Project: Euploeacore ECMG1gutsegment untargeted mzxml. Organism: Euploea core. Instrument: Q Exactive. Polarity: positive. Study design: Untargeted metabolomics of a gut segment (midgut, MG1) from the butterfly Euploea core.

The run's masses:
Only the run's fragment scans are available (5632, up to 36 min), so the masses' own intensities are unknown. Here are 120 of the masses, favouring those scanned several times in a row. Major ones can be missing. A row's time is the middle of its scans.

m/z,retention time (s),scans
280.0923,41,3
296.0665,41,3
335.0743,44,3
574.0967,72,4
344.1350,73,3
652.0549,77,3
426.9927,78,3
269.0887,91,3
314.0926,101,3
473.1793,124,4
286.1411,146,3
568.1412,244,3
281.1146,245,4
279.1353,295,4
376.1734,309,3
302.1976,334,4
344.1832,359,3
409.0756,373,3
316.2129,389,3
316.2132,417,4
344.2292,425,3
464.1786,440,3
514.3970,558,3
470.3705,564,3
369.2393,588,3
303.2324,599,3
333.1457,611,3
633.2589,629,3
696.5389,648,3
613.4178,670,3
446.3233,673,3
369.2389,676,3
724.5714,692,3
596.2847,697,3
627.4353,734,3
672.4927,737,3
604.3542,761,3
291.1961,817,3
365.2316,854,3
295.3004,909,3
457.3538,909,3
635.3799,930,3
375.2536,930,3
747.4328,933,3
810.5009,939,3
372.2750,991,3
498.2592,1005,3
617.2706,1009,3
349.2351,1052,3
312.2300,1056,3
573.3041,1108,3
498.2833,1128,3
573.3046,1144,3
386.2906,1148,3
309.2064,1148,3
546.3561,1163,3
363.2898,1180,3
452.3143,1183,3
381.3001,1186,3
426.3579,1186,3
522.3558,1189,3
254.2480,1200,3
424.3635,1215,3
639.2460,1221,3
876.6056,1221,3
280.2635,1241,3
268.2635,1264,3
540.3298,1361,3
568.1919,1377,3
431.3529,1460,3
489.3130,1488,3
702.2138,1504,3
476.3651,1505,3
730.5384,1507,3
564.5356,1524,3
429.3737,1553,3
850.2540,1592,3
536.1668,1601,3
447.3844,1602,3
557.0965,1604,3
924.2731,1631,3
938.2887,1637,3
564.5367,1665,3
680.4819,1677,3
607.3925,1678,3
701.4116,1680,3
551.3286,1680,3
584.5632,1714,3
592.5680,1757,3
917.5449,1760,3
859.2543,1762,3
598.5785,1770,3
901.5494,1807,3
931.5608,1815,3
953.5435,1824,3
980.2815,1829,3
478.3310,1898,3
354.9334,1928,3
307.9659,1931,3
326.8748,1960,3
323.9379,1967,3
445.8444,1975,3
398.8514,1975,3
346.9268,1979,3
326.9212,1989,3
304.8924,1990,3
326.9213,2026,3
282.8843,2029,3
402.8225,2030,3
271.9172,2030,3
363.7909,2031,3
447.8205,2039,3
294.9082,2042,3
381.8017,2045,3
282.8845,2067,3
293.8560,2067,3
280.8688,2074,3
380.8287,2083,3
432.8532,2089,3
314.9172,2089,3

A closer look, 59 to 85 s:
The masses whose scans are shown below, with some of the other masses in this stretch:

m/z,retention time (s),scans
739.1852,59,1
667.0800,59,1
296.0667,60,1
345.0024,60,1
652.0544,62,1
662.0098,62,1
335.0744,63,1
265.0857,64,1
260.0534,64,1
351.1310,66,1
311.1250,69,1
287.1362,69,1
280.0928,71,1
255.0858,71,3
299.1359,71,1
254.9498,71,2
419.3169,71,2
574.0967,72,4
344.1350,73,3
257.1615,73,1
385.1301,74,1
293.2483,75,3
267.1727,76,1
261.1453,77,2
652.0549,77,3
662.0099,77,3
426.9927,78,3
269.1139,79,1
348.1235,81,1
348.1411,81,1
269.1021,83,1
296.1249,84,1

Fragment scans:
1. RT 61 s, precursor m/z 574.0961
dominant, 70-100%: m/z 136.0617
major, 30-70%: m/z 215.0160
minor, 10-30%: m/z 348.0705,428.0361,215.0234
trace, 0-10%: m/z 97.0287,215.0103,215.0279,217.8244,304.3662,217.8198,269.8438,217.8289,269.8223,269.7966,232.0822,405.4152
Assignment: Likely formula C16H25N5O14P2 ([M+H]+, ion C16H26N5O14P2+). Class: Purine nucleotides.
Assigned peaks: 97.0287 C5H5O2+ | 136.0617 C5H6N5+ | 215.0160 C3H7N2O9+
Ranked candidates for C16H25N5O14P2 [M+H]+: 0.15 CC1OC(OP(=O)(O)OP(=O)(O)OCC2OC(n3cnc4c(N)ncnc43)C(O)C2O)C(O)C(O)C1O | 0.14 Nc1ncnc2c1ncn2C1OC(COP(=O)(O)OP(=O)(O)C2OC(CO)C(O)C(O)C2O)C(O)C1O | 0.13 CC(OP(=O)(OCC1OC(n2cnc3c(N)ncnc32)C(O)C1O)OP(=O)(O)O)C(O)C(O)C(O)C=O | 0.08 COC1OC(COP(=O)(O)OP(=O)(O)OCC2OC(n3cnc4c(N)ncnc43)C(O)C2O)C(O)C1O | 0.04 COP(=O)(OCC1OC(n2cnc3c(N)ncnc32)C(O)C1O)OP(=O)(O)OCC1OC(O)C(O)C1O | 0.46 not listed

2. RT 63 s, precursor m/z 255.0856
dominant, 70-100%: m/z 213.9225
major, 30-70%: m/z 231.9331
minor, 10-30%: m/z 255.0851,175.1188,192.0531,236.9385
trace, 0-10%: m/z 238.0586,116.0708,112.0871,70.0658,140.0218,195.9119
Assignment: Composition C6H16N4O5P+; not identified further. Some main peaks are unassigned, so the spectrum may be mixed.

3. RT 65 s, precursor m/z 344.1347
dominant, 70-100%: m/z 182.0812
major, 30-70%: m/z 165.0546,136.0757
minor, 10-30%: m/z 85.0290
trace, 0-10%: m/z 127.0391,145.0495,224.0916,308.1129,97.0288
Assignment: Likely formula C15H21NO8 ([M+H]+, ion C15H22NO8+). Class: Carboxylic acids and derivatives.
Assigned peaks: 85.0290 C4H5O2+ | 127.0391 C6H7O3+ | 136.0757 C8H10NO+ | 145.0495 C6H9O4+ | 165.0546 C9H9O3+ | 182.0812 C9H12NO3+ | 224.0916 C11H14NO4+ | 308.1129 C15H18NO6+ (2 H2O lost)
Ranked candidates for C15H21NO8 [M+H]+: 0.27 beta-Glucopyranosyl-O-tyrosine, NC(Cc1ccc(OC2OC(CO)C(O)C(O)C2O)cc1)C(=O)O | 0.24 O=C(O)C(Cc1ccc(O)cc1)NC1OC(CO)C(O)C(O)C1O | 0.49 not listed

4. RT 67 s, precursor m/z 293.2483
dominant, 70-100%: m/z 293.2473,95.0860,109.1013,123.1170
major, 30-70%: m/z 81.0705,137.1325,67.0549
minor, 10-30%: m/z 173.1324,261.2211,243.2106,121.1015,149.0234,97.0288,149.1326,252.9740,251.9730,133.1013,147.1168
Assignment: Likely formula C19H32O2 ([M+H]+, ion C19H33O2+). Class: Fatty Acyls.
Assigned peaks: 67.0549 C5H7+ | 81.0705 C6H9+ | 95.0860 C7H11+ | 97.0288 C5H5O2+ | 109.1013 C8H13+ | 121.1015 C9H13+ | 123.1170 C9H15+ | 133.1013 C10H13+ | 137.1325 C10H17+ | 147.1168 C11H15+ | 149.1326 C11H17+ | 243.2106 C18H27+ | 261.2211 C18H29O+ (CH4O lost) | 293.2473 C19H33O2+ precursor

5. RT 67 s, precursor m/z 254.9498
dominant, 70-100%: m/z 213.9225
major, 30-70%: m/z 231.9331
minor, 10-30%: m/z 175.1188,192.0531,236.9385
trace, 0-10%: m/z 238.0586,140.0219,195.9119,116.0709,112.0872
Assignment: Reads as inorganic or metal-containing ion.

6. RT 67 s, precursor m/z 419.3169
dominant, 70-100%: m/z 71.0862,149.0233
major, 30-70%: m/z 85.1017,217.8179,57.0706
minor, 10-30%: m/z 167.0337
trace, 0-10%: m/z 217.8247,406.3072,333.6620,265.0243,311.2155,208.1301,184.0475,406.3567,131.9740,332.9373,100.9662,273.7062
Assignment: Likely formula C26H42O4 ([M+H]+, ion C26H43O4+). Class: Benzene and substituted derivatives.
Assigned peaks: 57.0706 C4H9+ | 71.0862 C5H11+ | 85.1017 C6H13+ | 149.0233 C8H5O3+ | 167.0337 C8H7O4+

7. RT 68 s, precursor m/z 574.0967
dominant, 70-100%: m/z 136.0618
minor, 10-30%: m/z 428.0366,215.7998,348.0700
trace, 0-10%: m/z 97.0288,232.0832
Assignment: Likely formula C16H25N5O14P2 ([M+H]+, ion C16H26N5O14P2+). Class: Purine nucleotides.
Assigned peaks: 97.0288 C5H5O2+ | 136.0618 C5H6N5+
Ranked candidates for C16H25N5O14P2 [M+H]+: 0.17 CC1OC(OP(=O)(O)OP(=O)(O)OCC2OC(n3cnc4c(N)ncnc43)C(O)C2O)C(O)C(O)C1O | 0.04 CC(OP(=O)(OCC1OC(n2cnc3c(N)ncnc32)C(O)C1O)OP(=O)(O)O)C(O)C(O)C(O)C=O | 0.79 not listed

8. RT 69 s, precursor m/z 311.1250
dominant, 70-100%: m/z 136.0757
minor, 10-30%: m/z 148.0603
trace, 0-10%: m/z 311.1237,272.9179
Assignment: Tentatively tyrosylglutamic acid, NC(Cc1ccc(O)cc1)C(=O)NC(CCC(=O)O)C(=O)O or a related isomer (C14H18N2O6, [M+H]+). Class: Carboxylic acids and derivatives.
Assigned peaks: 136.0757 C8H10NO+ | 148.0603 C5H10NO4+ | 311.1237 C14H19N2O6+ precursor

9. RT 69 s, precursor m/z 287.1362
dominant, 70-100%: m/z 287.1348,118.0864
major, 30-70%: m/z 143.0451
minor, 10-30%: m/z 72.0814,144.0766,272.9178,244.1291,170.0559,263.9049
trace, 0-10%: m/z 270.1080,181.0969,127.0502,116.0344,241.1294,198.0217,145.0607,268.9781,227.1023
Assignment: Best ion formula, uncertain: C11H19N4O5+. Class: Carboxylic acids and derivatives.
Assigned peaks: 72.0814 C4H10N+ | 116.0344 C4H6NO3+ | 118.0864 C5H12NO2+ | 127.0502 C5H7N2O2+ | 143.0451 C5H7N2O3+ | 144.0766 C5H10N3O2+ | 145.0607 C5H9N2O3+ | 170.0559 C6H8N3O3+ | 181.0969 C9H13N2O2+ | 227.1023 C10H15N2O4+ (CH4N2O lost) | 241.1294 C10H17N4O3+ (CH2O2 lost) | 244.1291 C10H18N3O4+ (HNCO lost) | 270.1080 C11H16N3O5+ (NH3 lost) | 287.1348 C11H19N4O5+ precursor

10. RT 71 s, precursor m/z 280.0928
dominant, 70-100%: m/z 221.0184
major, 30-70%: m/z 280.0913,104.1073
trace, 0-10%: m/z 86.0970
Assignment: Best structure, with high confidence: Glycero-3-phosphocholine, C[N+](C)(C)CCOP(=O)([O-])OCC(O)CO (C8H20NO6P, [M+Na]+). Class: Glycerophospholipids.
Assigned peaks: 86.0970 C5H12N+ | 104.1073 C5H14NO+ choline | 221.0184 C5H11NaO6P+ from *CCOP(=O)([O-])OCC(O)CO | 280.0913 C8H20NNaO6P+ precursor
Ranked candidates for C8H20NO6P [M+Na]+: 0.96 Glycero-3-phosphocholine, C[N+](C)(C)CCOP(=O)([O-])OCC(O)CO | 0.04 not listed

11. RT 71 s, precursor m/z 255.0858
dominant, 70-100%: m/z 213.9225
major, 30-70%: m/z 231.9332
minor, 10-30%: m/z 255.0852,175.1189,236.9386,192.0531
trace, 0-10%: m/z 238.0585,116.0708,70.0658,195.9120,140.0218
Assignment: Composition C6H16N4O5P+; not identified further. Some main peaks are unassigned, so the spectrum may be mixed.

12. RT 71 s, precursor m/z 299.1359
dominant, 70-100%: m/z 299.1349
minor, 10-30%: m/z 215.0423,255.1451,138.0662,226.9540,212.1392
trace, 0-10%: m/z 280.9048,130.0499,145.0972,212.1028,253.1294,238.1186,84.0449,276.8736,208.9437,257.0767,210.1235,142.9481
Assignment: Mass differences fit CO2 to 255.1451, CH2O2 to 253.1294. Ranked ion formulas (unconfirmed): C12H19N4O5+ 0.65. If right, neutral C12H18N4O5, [M+H]+. If C12H19N4O5+: assigned product ions: 255.1451 C11H19N4O3+, 253.1294 C11H17N4O3+, 238.1186 C11H16N3O3+, 215.0423 C6H7N4O5+, 212.1392 C10H18N3O2+, 212.1028 C9H14N3O3+, 210.1235 C10H16N3O2+, 145.0972 C6H13N2O2+, 138.0662 C6H8N3O+, 130.0499 C5H8NO3+, 84.0449 C4H6NO+. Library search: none.

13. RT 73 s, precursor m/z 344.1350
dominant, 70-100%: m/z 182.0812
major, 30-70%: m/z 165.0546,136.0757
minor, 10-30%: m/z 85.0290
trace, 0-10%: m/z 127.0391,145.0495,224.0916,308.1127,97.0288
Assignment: Composition C15H22NO8+; not identified further. Class: Carboxylic acids and derivatives.
Assigned peaks: 85.0290 C4H5O2+ | 97.0288 C5H5O2+ | 127.0391 C6H7O3+ | 136.0757 C8H10NO+ | 145.0495 C6H9O4+ | 165.0546 C9H9O3+ | 182.0812 C9H12NO3+ | 224.0916 C11H14NO4+ | 308.1127 C15H18NO6+ (2 H2O lost)

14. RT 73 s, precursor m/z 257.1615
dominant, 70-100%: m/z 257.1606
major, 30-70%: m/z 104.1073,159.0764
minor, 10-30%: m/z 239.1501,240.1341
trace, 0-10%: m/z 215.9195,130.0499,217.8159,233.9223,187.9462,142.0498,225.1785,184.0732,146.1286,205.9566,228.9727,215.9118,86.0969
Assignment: Best ion formula, uncertain: C11H21N4O3+.
Assigned peaks: 104.1073 C5H14NO+ | 130.0499 C5H8NO3+ | 142.0498 C6H8NO3+ | 159.0764 C6H11N2O3+ (C5H10N2 lost) | 239.1501 C11H19N4O2+ (H2O lost) | 240.1341 C11H18N3O3+ (NH3 lost) | 257.1606 C11H21N4O3+ precursor

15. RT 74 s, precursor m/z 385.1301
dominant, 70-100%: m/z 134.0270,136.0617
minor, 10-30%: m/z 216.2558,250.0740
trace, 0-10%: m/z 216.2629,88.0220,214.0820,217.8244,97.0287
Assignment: Putatively S-adenosylhomocysteine (C14H20N6O5S, [M+H]+): Nc1ncnc2c1ncn2C1OC(CSCCC(N)C(=O)O)C(O)C1O. Belongs to 5-deoxyribonucleosides.
Assigned peaks: 88.0220 C3H6NS+ | 97.0287 C5H5O2+ | 134.0270 C4H8NO2S+ from *SCCC(N)C(=O)O | 136.0617 C5H6N5+ protonated adenine | 250.0740 C9H16NO5S+ from *C1OC(CSCCC(N)C(=O)O)C(O)C1O

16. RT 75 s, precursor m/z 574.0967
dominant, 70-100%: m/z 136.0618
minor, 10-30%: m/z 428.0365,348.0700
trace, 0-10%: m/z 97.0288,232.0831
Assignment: Likely formula C16H25N5O14P2 ([M+H]+, ion C16H26N5O14P2+). Class: Purine nucleotides.
Assigned peaks: 97.0288 C5H5O2+ | 136.0618 C5H6N5+
Ranked candidates for C16H25N5O14P2 [M+H]+: 0.17 CC1OC(OP(=O)(O)OP(=O)(O)OCC2OC(n3cnc4c(N)ncnc43)C(O)C2O)C(O)C(O)C1O | 0.04 CC(OP(=O)(OCC1OC(n2cnc3c(N)ncnc32)C(O)C1O)OP(=O)(O)O)C(O)C(O)C(O)C=O | 0.79 not listed

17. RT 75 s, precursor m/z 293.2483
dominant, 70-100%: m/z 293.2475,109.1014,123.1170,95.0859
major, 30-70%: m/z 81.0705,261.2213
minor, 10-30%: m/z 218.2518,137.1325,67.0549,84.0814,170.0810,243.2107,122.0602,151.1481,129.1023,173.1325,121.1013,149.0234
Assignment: Mass differences fit CH4O to 261.2213. Low-mass fragments fit 151.1481 C11H19+, 137.1325 C10H17+, 123.1170 C9H15+, 121.1013 C9H13+, 109.1014 C8H13+, 95.0859 C7H11+, 84.0814 C5H10N+, 81.0705 C6H9+, 67.0549 C5H7+. Often a marker: 84.0814 (lysine or pipecolate immonium); isomers are possible. Formula: undetermined. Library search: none.

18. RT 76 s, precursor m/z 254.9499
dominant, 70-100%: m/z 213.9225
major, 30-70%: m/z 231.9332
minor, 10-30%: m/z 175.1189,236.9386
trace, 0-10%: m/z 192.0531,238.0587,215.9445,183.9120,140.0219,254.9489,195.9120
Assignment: Reads as inorganic or metal-containing ion.

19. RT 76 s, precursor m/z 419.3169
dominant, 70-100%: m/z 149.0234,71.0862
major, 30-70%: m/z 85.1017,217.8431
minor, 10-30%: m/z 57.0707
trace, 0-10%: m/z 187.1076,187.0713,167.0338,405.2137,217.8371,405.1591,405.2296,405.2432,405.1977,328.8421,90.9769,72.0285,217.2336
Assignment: Likely formula C26H42O4 ([M+H]+, ion C26H43O4+). A better scan would help confirm this.
Assigned peaks: 57.0707 C4H9+ | 71.0862 C5H11+ | 85.1017 C6H13+ | 149.0234 C8H5O3+ | 167.0338 C8H7O4+
Ranked candidates for C26H42O4 [M+H]+: 0.21 Maxacalcitol, C=C1C(=CC=C2CCCC3(C)C2CCC3C(C)OCCC(C)(C)O)CC(O)CC1O | 0.08 bis(4,5,5-trimethylhexyl) benzene-1,2-dicarboxylate, CC(CCCOC(=O)c1ccccc1C(=O)OCCCC(C)C(C)(C)C)C(C)(C)C | 0.07 Diisononyl phthalate, CC(C)CCCCCCOC(=O)c1ccccc1C(=O)OCCCCCCC(C)C | 0.04 Octyl decyl phthalate, CCCCCCCCCCOC(=O)c1ccccc1C(=O)OCCCCCCCC | 0.03 bis(4,6-dimethylheptyl) benzene-1,2-dicarboxylate, CC(C)CC(C)CCCOC(=O)c1ccccc1C(=O)OCCCC(C)CC(C)C | 0.57 not listed

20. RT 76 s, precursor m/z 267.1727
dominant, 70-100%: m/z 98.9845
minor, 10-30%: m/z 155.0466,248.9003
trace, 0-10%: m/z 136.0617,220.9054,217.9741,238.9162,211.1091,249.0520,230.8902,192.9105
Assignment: Ranked ion formulas (unconfirmed): C12H28O4P+ 0.21. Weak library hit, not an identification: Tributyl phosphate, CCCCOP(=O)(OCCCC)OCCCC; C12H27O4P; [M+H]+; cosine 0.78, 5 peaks.

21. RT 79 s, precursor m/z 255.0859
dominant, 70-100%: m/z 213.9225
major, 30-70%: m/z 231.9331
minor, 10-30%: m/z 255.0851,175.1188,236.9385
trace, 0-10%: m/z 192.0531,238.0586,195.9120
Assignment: Composition C6H16N4O5P+; not identified further. Some main peaks are unassigned, so the spectrum may be mixed.

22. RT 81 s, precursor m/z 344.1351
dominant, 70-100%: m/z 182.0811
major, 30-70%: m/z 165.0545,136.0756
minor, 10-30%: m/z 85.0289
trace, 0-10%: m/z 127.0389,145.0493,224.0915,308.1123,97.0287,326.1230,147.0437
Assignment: Likely formula C15H21NO8 ([M+H]+, ion C15H22NO8+). Class: Carboxylic acids and derivatives.
Assigned peaks: 85.0289 C4H5O2+ | 127.0389 C6H7O3+ | 136.0756 C8H10NO+ | 145.0493 C6H9O4+ | 165.0545 C9H9O3+ | 182.0811 C9H12NO3+ | 224.0915 C11H14NO4+ | 308.1123 C15H18NO6+ (2 H2O lost)
Ranked candidates for C15H21NO8 [M+H]+: 0.10 O=C(O)C(Cc1ccc(O)cc1)NC1OC(CO)C(O)C(O)C1O | 0.08 N-Fructosyl tyrosine, O=C(O)C(Cc1ccc(O)cc1)NCC1(O)OC(CO)C(O)C1O | 0.08 N-(1-deoxy-fructopyranos-1-yl)-tyrosine betaine, O=C(O)C(Cc1ccc(O)cc1)NCC1(O)OCC(O)C(O)C1O | 0.05 O=C(O)C(Cc1ccc(O)cc1)NC1(CO)OC(CO)C(O)C1O | 0.03 O=CC(NC(Cc1ccc(O)cc1)C(=O)O)C(O)C(O)C(O)CO (in silico) | 0.66 not listed

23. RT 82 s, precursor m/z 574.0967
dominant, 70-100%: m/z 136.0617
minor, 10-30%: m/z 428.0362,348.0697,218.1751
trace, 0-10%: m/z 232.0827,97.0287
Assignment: Likely formula C16H25N5O14P2 ([M+H]+, ion C16H26N5O14P2+). Class: Purine nucleotides.
Assigned peaks: 97.0287 C5H5O2+ | 136.0617 C5H6N5+
Ranked candidates for C16H25N5O14P2 [M+H]+: 0.17 CC1OC(OP(=O)(O)OP(=O)(O)OCC2OC(n3cnc4c(N)ncnc43)C(O)C2O)C(O)C(O)C1O | 0.04 CC(OP(=O)(OCC1OC(n2cnc3c(N)ncnc32)C(O)C1O)OP(=O)(O)O)C(O)C(O)C(O)C=O | 0.79 not listed

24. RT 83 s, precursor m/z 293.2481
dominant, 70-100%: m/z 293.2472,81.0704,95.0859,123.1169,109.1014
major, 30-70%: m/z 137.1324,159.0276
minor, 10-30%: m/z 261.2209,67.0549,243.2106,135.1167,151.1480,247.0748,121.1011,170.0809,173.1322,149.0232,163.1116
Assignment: Likely formula C19H32O2 ([M+H]+, ion C19H33O2+). Class: Fatty Acyls.
Assigned peaks: 67.0549 C5H7+ | 81.0704 C6H9+ | 95.0859 C7H11+ | 109.1014 C8H13+ | 121.1011 C9H13+ | 123.1169 C9H15+ | 135.1167 C10H15+ | 137.1324 C10H17+ | 151.1480 C11H19+ | 163.1116 C11H15O+ | 243.2106 C18H27+ | 261.2209 C18H29O+ (CH4O lost) | 293.2472 C19H33O2+ precursor

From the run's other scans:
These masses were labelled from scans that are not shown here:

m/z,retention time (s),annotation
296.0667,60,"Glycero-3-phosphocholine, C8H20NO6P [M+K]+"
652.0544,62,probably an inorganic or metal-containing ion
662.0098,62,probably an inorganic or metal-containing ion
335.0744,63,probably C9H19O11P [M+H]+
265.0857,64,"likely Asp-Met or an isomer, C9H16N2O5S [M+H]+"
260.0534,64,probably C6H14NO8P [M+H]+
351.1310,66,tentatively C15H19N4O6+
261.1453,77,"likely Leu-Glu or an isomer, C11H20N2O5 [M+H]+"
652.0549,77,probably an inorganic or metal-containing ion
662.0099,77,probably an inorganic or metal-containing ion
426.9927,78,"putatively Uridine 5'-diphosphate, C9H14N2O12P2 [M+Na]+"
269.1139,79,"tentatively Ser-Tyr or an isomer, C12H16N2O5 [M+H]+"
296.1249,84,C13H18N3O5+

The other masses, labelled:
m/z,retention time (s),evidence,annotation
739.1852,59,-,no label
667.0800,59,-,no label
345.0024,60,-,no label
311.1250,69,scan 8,"tentatively tyrosylglutamic acid or an isomer, C14H18N2O6 [M+H]+"
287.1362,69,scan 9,tentatively C11H19N4O5+
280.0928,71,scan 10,"Glycero-3-phosphocholine, C8H20NO6P [M+Na]+"
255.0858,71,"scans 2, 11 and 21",probably C6H16N4O5P+ (the spectrum may be mixed)
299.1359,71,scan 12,no label
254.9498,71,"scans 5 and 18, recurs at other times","probably an inorganic or metal-containing ion (perhaps background, or a peak's tail)"
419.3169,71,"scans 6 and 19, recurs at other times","probably C26H42O4 [M+H]+ (perhaps background, or a peak's tail)"
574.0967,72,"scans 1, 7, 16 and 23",probably C16H25N5O14P2 [M+H]+
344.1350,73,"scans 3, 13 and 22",probably C15H21NO8 [M+H]+
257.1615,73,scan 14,tentatively C11H21N4O3+
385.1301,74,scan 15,"putatively S-adenosylhomocysteine, C14H20N6O5S [M+H]+"
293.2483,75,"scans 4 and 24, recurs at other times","probably C19H32O2 [M+H]+ (perhaps background, or a peak's tail)"
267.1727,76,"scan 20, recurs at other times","no label (perhaps background, or a peak's tail)"
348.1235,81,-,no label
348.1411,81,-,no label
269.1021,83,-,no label